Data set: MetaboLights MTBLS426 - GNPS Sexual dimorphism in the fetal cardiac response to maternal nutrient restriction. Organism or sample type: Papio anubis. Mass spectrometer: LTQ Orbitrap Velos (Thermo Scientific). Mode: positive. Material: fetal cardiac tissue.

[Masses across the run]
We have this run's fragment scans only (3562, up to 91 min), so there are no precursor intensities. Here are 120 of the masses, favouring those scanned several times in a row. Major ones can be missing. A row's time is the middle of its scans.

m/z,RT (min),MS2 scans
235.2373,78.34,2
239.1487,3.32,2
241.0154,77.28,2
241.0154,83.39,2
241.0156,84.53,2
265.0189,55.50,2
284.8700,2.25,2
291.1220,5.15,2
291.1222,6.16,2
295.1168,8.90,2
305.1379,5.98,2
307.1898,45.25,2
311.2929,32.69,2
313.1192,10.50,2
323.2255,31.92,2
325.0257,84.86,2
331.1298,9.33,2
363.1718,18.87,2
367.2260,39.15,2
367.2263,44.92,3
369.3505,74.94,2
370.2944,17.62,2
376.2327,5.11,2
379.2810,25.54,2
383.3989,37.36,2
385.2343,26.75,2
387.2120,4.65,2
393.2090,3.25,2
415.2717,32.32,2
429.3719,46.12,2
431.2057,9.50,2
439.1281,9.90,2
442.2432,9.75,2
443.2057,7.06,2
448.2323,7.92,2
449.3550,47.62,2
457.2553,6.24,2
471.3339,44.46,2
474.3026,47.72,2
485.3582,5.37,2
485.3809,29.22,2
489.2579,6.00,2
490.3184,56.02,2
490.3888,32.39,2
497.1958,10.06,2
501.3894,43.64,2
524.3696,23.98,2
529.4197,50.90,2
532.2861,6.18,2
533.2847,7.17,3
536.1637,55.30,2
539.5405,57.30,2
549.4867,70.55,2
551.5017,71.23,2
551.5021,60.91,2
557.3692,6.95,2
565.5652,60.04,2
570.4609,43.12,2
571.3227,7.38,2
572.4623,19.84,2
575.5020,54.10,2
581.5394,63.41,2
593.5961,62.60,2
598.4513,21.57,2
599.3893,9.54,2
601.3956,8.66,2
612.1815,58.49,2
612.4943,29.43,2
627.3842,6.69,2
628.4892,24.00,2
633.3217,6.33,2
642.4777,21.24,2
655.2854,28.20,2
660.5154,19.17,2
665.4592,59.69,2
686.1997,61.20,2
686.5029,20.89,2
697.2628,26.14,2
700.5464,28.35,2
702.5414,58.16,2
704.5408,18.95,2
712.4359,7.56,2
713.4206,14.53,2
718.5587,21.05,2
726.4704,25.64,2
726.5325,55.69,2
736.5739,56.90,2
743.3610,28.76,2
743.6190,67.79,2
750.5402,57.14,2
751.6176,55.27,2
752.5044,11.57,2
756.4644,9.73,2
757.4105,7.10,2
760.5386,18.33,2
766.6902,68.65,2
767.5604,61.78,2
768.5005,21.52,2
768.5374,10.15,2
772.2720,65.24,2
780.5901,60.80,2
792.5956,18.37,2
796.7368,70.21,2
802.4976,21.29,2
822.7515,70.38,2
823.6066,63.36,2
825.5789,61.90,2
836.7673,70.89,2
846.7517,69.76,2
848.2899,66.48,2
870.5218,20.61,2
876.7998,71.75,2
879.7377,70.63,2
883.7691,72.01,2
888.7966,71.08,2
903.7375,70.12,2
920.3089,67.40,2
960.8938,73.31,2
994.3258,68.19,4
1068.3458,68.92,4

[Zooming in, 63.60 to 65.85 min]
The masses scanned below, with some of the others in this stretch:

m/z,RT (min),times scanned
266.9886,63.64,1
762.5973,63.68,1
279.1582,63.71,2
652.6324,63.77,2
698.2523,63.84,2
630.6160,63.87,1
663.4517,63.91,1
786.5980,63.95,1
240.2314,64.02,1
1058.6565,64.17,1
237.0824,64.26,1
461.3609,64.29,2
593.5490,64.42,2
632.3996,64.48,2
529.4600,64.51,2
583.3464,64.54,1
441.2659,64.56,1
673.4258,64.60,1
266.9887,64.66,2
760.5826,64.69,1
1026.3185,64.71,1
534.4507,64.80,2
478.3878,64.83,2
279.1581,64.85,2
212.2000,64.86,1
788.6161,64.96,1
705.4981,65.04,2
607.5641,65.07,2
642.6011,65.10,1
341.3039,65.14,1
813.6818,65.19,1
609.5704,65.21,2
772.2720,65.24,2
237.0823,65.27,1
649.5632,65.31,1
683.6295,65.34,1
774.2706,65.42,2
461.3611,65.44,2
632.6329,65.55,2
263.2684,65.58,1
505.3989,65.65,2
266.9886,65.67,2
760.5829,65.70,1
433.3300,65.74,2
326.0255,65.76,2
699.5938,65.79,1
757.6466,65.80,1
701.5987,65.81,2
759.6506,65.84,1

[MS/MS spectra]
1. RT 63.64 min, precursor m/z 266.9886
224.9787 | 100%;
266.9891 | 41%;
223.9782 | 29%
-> Reads as inorganic or metal-containing ion.

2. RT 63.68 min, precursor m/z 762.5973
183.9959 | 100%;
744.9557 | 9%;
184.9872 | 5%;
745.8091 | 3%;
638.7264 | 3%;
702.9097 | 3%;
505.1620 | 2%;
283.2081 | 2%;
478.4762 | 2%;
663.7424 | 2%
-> C42H85NO8P+; most likely C42H85NO8P as [M]+. No structure assigned.

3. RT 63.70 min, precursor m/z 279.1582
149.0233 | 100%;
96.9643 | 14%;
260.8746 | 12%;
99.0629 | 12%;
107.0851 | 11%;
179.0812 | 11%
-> C16H23O4+; most likely C16H22O4 as [M+H]+. No structure assigned. Class: Benzene and substituted derivatives.
Ranked candidates for C16H22O4 [M+H]+:
  Octyl hydrogen phthalate, CCCCCCCCOC(=O)c1ccccc1C(=O)O: 0.32
  Dibutyl phthalate, CCCCOC(=O)c1ccccc1C(=O)OCCCC: 0.06
  Diisobutyl phthalate, CC(C)COC(=O)c1ccccc1C(=O)OCC(C)C: 0.05
  none of these: 0.57
Peak assignments:
  m/z 107.0851 C8H11+
  m/z 149.0233 C8H5O3+

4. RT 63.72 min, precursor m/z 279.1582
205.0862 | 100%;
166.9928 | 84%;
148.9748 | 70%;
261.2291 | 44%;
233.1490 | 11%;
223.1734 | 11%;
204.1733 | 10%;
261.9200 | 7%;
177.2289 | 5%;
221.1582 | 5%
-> Best ion formula, uncertain: C16H23O4+. Much of the strong signal is not assigned to this ion.

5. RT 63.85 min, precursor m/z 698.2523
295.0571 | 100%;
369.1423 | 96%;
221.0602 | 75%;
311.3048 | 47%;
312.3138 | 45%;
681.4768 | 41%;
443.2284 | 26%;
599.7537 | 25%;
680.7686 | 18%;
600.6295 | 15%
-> Reads as siloxane background ion. This scan alone may not settle the call.

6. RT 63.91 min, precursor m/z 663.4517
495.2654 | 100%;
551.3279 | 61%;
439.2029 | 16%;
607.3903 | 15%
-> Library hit: Tris(2,4-di-tert-butylphenyl)phosphate; C42H63O4P; [M+H]+; CC(C)(C)c1ccc(OP(=O)(Oc2ccc(C(C)(C)C)cc2C(C)(C)C)Oc2ccc(C(C)(C)C)cc2C(C)(C)C)c(C(C)(C)C)c1.
Peak assignments:
  m/z 439.2029 C26H32O4P+
  m/z 495.2654 C30H40O4P+
  m/z 551.3279 C34H48O4P+
  m/z 607.3903 C38H56O4P+ (loss of C4H8)

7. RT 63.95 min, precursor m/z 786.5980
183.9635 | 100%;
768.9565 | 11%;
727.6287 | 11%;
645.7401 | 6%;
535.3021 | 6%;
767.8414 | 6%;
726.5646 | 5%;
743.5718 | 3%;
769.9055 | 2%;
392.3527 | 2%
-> Best ion formula, uncertain: C44H85NO8P+. Class: Glycerophospholipids.
Peak assignments:
  m/z 183.9635 C2H3NO7P+

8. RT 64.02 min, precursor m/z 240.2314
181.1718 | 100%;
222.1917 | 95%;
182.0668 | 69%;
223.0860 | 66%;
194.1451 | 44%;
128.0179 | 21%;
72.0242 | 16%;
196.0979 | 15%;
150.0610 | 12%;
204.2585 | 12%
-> Best ion formula, uncertain: C15H30NO+. Much of the strong signal is not assigned to this ion.

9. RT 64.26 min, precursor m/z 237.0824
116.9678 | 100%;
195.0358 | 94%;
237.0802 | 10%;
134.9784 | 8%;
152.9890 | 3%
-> Reads as inorganic or metal-containing ion.

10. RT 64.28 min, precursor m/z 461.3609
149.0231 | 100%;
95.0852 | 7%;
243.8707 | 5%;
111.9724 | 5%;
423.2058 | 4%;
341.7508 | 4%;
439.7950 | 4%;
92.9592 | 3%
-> Best ion formula, uncertain: C29H49O4+. Class: Benzene and substituted derivatives.
Ranked candidates for C29H48O4 [M+H]+:
  1-O-decyl 2-O-undecyl benzene-1,2-dicarboxylate, CCCCCCCCCCCOC(=O)c1ccccc1C(=O)OCCCCCCCCCC: 0.20
  1-O-decyl 2-O-(9-methyldecyl) benzene-1,2-dicarboxylate, CCCCCCCCCCOC(=O)c1ccccc1C(=O)OCCCCCCCCC(C)C: 0.06
  1-O-hexadecyl 2-O-(3-methylbutyl) benzene-1,2-dicarboxylate, CCCCCCCCCCCCCCCCOC(=O)c1ccccc1C(=O)OCCC(C)C: 0.05
  CCCCCCCCCCCCCCOC(=O)c1ccccc1C(=O)OC(C)CCC(C)C: 0.04
  2-O-(8-methylnonyl) 1-O-undecyl benzene-1,2-dicarboxylate, CCCCCCCCCCCOC(=O)c1ccccc1C(=O)OCCCCCCCC(C)C: 0.04
  none of these: 0.61
Peak assignments:
  m/z 95.0852 C7H11+
  m/z 149.0231 C8H5O3+

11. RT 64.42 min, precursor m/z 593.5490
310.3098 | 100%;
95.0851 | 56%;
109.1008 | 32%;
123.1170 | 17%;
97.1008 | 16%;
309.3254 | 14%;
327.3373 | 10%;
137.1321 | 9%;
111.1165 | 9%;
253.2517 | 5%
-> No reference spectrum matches. Formula: undetermined. Small ions: 137.1321 C10H17+, 123.1170 C9H15+, 111.1165 C8H15+, 109.1008 C8H13+, 97.1008 C7H13+, 95.0851 C7H11+.

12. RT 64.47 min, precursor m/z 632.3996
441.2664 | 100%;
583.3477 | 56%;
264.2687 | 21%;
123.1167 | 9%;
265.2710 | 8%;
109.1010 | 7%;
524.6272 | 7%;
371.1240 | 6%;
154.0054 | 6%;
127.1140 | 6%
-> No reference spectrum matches. Formula: undetermined. Small ions: 123.1167 C9H15+, 109.1010 C8H13+.

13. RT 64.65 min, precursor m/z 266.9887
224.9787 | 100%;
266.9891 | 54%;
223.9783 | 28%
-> Reads as inorganic or metal-containing ion.

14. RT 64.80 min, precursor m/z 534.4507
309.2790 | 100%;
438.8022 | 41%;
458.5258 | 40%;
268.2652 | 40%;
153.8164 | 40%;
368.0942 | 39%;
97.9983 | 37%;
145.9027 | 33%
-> Best ion formula, uncertain: C33H60NO4+.

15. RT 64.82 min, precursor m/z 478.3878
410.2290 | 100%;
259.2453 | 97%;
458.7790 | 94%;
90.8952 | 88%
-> Best ion formula, uncertain: C29H52NO4+.

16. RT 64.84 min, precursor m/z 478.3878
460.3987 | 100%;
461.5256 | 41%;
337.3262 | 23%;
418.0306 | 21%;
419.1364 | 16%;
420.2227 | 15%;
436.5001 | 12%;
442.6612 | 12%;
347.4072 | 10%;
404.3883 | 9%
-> Best ion formula, uncertain: C29H52NO4+. Much of the strong signal is not assigned to this ion.

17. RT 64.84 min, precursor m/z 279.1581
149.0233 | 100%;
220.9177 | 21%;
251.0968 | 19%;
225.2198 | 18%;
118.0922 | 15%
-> C16H23O4+; most likely C16H22O4 as [M+H]+. No structure assigned. Class: Benzene and substituted derivatives.
Ranked candidates for C16H22O4 [M+H]+:
  Octyl hydrogen phthalate, CCCCCCCCOC(=O)c1ccccc1C(=O)O: 0.28
  Diisobutyl phthalate, CC(C)COC(=O)c1ccccc1C(=O)OCC(C)C: 0.05
  Dibutyl phthalate, CCCCOC(=O)c1ccccc1C(=O)OCCCC: 0.04
  none of these: 0.63
Peak assignments:
  m/z 149.0233 C8H5O3+

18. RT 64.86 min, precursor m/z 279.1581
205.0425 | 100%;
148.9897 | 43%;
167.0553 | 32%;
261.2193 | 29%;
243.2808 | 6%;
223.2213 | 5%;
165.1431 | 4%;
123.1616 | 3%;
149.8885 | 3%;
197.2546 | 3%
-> Composition C16H23O4+; not identified further. This scan alone may not settle the call. Much of the strong signal is not assigned to this ion.

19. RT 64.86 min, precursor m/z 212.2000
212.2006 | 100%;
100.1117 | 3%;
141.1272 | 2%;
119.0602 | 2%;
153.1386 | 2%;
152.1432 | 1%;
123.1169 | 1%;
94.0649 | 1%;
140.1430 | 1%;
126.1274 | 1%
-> C13H26NO+; most likely C13H25NO as [M+H]+. No structure assigned.
Peak assignments:
  m/z 94.0649 C6H8N+
  m/z 100.1117 C6H14N+
  m/z 123.1169 C9H15+ (loss of C4H11NO)
  m/z 126.1274 C8H16N+ (loss of C5H10O)
  m/z 140.1430 C9H18N+ (loss of C4H8O)
  m/z 141.1272 C9H17O+ (loss of C4H9N)
  m/z 152.1432 C10H18N+ (loss of C3H8O)
  m/z 212.2006 C13H26NO+ (precursor)

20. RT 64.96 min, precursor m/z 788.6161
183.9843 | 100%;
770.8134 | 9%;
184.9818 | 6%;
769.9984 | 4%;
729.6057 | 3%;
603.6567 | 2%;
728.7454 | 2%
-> Best ion formula, uncertain: C44H87NO8P+. Much of the strong signal is not assigned to this ion.

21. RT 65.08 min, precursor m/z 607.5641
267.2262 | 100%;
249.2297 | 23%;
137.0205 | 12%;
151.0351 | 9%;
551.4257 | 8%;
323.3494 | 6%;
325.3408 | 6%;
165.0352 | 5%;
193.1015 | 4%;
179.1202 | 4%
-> Composition C39H75O4+; not identified further. This scan alone may not settle the call.

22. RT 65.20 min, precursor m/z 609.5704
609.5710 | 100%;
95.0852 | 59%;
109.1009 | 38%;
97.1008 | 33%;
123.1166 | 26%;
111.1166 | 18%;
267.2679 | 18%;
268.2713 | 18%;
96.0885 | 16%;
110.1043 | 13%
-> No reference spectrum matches. Formula candidates: C41H73N2O+, score 0.27. Small ions: 123.1166 C9H15+, 111.1166 C8H15+, 109.1009 C8H13+, 97.1008 C7H13+, 95.0852 C7H11+.

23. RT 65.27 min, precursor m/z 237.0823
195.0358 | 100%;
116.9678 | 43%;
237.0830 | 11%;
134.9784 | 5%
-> Reads as inorganic or metal-containing ion.

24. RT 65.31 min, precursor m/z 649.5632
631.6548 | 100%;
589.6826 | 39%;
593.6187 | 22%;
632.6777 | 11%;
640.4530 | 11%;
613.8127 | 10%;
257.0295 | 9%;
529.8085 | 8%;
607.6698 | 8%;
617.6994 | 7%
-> Reads as inorganic or metal-containing ion.

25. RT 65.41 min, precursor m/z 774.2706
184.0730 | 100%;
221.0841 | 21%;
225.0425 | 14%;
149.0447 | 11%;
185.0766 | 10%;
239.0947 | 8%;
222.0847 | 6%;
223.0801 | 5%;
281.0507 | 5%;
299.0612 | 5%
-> Reads as siloxane background ion.

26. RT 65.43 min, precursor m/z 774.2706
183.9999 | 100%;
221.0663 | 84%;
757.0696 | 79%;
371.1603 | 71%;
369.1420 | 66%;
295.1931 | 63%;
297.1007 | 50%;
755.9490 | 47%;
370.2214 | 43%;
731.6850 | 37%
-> Reads as siloxane background ion. This scan alone may not settle the call.

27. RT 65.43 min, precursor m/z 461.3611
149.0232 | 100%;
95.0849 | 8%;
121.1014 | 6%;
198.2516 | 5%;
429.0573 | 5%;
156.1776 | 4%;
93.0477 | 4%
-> Best ion formula, uncertain: C29H49O4+. Class: Benzene and substituted derivatives.
Ranked candidates for C29H48O4 [M+H]+:
  1-O-decyl 2-O-undecyl benzene-1,2-dicarboxylate, CCCCCCCCCCCOC(=O)c1ccccc1C(=O)OCCCCCCCCCC: 0.20
  1-O-decyl 2-O-(9-methyldecyl) benzene-1,2-dicarboxylate, CCCCCCCCCCOC(=O)c1ccccc1C(=O)OCCCCCCCCC(C)C: 0.06
  1-O-hexadecyl 2-O-(3-methylbutyl) benzene-1,2-dicarboxylate, CCCCCCCCCCCCCCCCOC(=O)c1ccccc1C(=O)OCCC(C)C: 0.04
  CCCCCCCCCCCCCCOC(=O)c1ccccc1C(=O)OC(C)CCC(C)C: 0.04
  2-O-(8-methylnonyl) 1-O-undecyl benzene-1,2-dicarboxylate, CCCCCCCCCCCOC(=O)c1ccccc1C(=O)OCCCCCCCC(C)C: 0.04
  none of these: 0.62
Peak assignments:
  m/z 95.0849 C7H11+
  m/z 121.1014 C9H13+
  m/z 149.0232 C8H5O3+

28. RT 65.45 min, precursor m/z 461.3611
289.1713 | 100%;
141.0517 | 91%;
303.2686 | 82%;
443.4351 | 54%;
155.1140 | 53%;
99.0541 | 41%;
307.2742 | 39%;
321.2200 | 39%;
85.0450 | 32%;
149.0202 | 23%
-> Best ion formula, uncertain: C29H49O4+. This scan alone may not settle the call. Much of the strong signal is not assigned to this ion.

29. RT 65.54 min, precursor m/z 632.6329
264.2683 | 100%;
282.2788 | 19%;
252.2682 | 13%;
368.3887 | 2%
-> [M+H-H2O]+ of Cer 18:1;O2/24:0, C42H83NO3 (rule-based lipid annotation).
Peak assignments:
  m/z 252.2682 C17H34N+
  m/z 264.2683 C18H34N+
  m/z 282.2788 C18H36NO+

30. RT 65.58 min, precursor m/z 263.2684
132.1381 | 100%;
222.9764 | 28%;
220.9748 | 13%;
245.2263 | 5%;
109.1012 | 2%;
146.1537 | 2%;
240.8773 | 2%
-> Best ion formula, uncertain: C14H35N2O2+.
Peak assignments:
  m/z 132.1381 C7H18NO+

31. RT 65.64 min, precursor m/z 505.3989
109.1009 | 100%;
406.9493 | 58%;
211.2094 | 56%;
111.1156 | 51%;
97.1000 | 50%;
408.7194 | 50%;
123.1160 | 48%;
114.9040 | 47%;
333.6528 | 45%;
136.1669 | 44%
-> Best ion formula, uncertain: C30H53N2O4+.

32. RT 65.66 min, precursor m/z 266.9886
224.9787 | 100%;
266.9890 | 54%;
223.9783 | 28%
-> Reads as inorganic or metal-containing ion.

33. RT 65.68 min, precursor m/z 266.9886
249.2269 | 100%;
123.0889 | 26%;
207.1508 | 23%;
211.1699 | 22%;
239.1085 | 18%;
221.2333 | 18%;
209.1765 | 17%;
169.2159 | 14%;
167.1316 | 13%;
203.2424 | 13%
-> Reads as inorganic or metal-containing ion. This scan alone may not settle the call.

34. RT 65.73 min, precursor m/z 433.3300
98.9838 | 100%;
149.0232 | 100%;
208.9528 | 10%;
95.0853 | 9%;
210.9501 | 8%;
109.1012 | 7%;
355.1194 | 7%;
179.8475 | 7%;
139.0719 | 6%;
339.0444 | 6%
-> Best ion formula, uncertain: C27H45O4+.

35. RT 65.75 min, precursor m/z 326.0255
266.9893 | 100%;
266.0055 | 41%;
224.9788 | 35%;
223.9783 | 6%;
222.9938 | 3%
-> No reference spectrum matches. Formula candidates: C12H12N3O4S2+, score 0.81. The first would be C12H11N3O4S2 as [M+H]+. If C12H12N3O4S2+: peaks explained: 266.9893 C10H7N2O3S2+, 266.0055 C10H8N3O2S2+, 224.9788 C8H5N2O2S2+, 223.9783 C4H6N3O4S2+. Precursor loses C2H4O2 to 266.0055.

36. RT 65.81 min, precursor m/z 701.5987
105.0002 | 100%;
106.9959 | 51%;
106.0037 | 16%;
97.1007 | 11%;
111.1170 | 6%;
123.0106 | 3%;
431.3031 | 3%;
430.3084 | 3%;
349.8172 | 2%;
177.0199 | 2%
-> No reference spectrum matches. Formula: undetermined. Small ions: 111.1170 C8H15+, 97.1007 C7H13+.

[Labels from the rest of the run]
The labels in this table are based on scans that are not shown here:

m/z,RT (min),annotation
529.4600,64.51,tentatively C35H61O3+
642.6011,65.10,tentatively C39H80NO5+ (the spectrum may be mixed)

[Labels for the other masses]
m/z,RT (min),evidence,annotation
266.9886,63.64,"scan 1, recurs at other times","probably an inorganic or metal-containing ion (perhaps background, or a peak's tail)"
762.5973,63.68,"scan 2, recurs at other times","probably C42H85NO8P [M]+ (perhaps background, or a peak's tail)"
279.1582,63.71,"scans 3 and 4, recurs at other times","probably C16H22O4 [M+H]+ (perhaps background, or a peak's tail)"
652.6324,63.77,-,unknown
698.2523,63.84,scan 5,probably a siloxane background ion
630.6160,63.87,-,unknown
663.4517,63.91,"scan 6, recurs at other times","putatively Tris(2,4-di-tert-butylphenyl)phosphate, C42H63O4P [M+H]+, usually a lab contaminant (perhaps background, or a peak's tail)"
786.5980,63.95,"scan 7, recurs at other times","tentatively C44H85NO8P+ (perhaps background, or a peak's tail)"
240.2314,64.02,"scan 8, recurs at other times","tentatively C15H30NO+ (the spectrum may be mixed) (perhaps background, or a peak's tail)"
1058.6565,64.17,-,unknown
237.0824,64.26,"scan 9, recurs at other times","probably an inorganic or metal-containing ion (perhaps background, or a peak's tail)"
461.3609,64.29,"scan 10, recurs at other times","tentatively C29H49O4+ (perhaps background, or a peak's tail)"
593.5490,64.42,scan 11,unknown
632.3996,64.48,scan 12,unknown
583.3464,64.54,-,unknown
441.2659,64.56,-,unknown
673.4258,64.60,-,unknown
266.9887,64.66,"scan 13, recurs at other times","probably an inorganic or metal-containing ion (perhaps background, or a peak's tail)"
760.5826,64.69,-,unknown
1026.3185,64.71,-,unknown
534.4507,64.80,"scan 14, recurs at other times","tentatively C33H60NO4+ (perhaps background, or a peak's tail)"
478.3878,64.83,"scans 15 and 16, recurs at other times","tentatively C29H52NO4+ (perhaps background, or a peak's tail)"
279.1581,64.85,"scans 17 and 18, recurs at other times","probably C16H22O4 [M+H]+ (perhaps background, or a peak's tail)"
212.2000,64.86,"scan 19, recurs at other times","probably C13H25NO [M+H]+ (perhaps background, or a peak's tail)"
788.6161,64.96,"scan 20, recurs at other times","tentatively C44H87NO8P+ (the spectrum may be mixed) (perhaps background, or a peak's tail)"
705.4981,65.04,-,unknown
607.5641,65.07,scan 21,probably C39H75O4+
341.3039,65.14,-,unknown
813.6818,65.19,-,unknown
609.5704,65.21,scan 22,unknown
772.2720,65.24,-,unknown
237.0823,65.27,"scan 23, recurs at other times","probably an inorganic or metal-containing ion (perhaps background, or a peak's tail)"
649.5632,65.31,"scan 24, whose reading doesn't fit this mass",unknown
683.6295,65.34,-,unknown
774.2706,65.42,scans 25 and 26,probably a siloxane background ion
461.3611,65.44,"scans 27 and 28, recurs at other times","tentatively C29H49O4+ (perhaps background, or a peak's tail)"
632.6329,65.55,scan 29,"Cer 18:1;O2/24:0, C42H83NO3 [M+H-H2O]+"
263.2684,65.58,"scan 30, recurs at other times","tentatively C14H35N2O2+ (perhaps background, or a peak's tail)"
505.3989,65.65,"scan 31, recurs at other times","tentatively C30H53N2O4+ (perhaps background, or a peak's tail)"
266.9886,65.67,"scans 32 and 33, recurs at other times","probably an inorganic or metal-containing ion (perhaps background, or a peak's tail)"
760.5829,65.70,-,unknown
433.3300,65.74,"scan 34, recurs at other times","tentatively C27H45O4+ (perhaps background, or a peak's tail)"
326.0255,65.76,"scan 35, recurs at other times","unknown (perhaps background, or a peak's tail)"
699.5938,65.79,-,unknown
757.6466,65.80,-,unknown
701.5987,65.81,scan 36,unknown
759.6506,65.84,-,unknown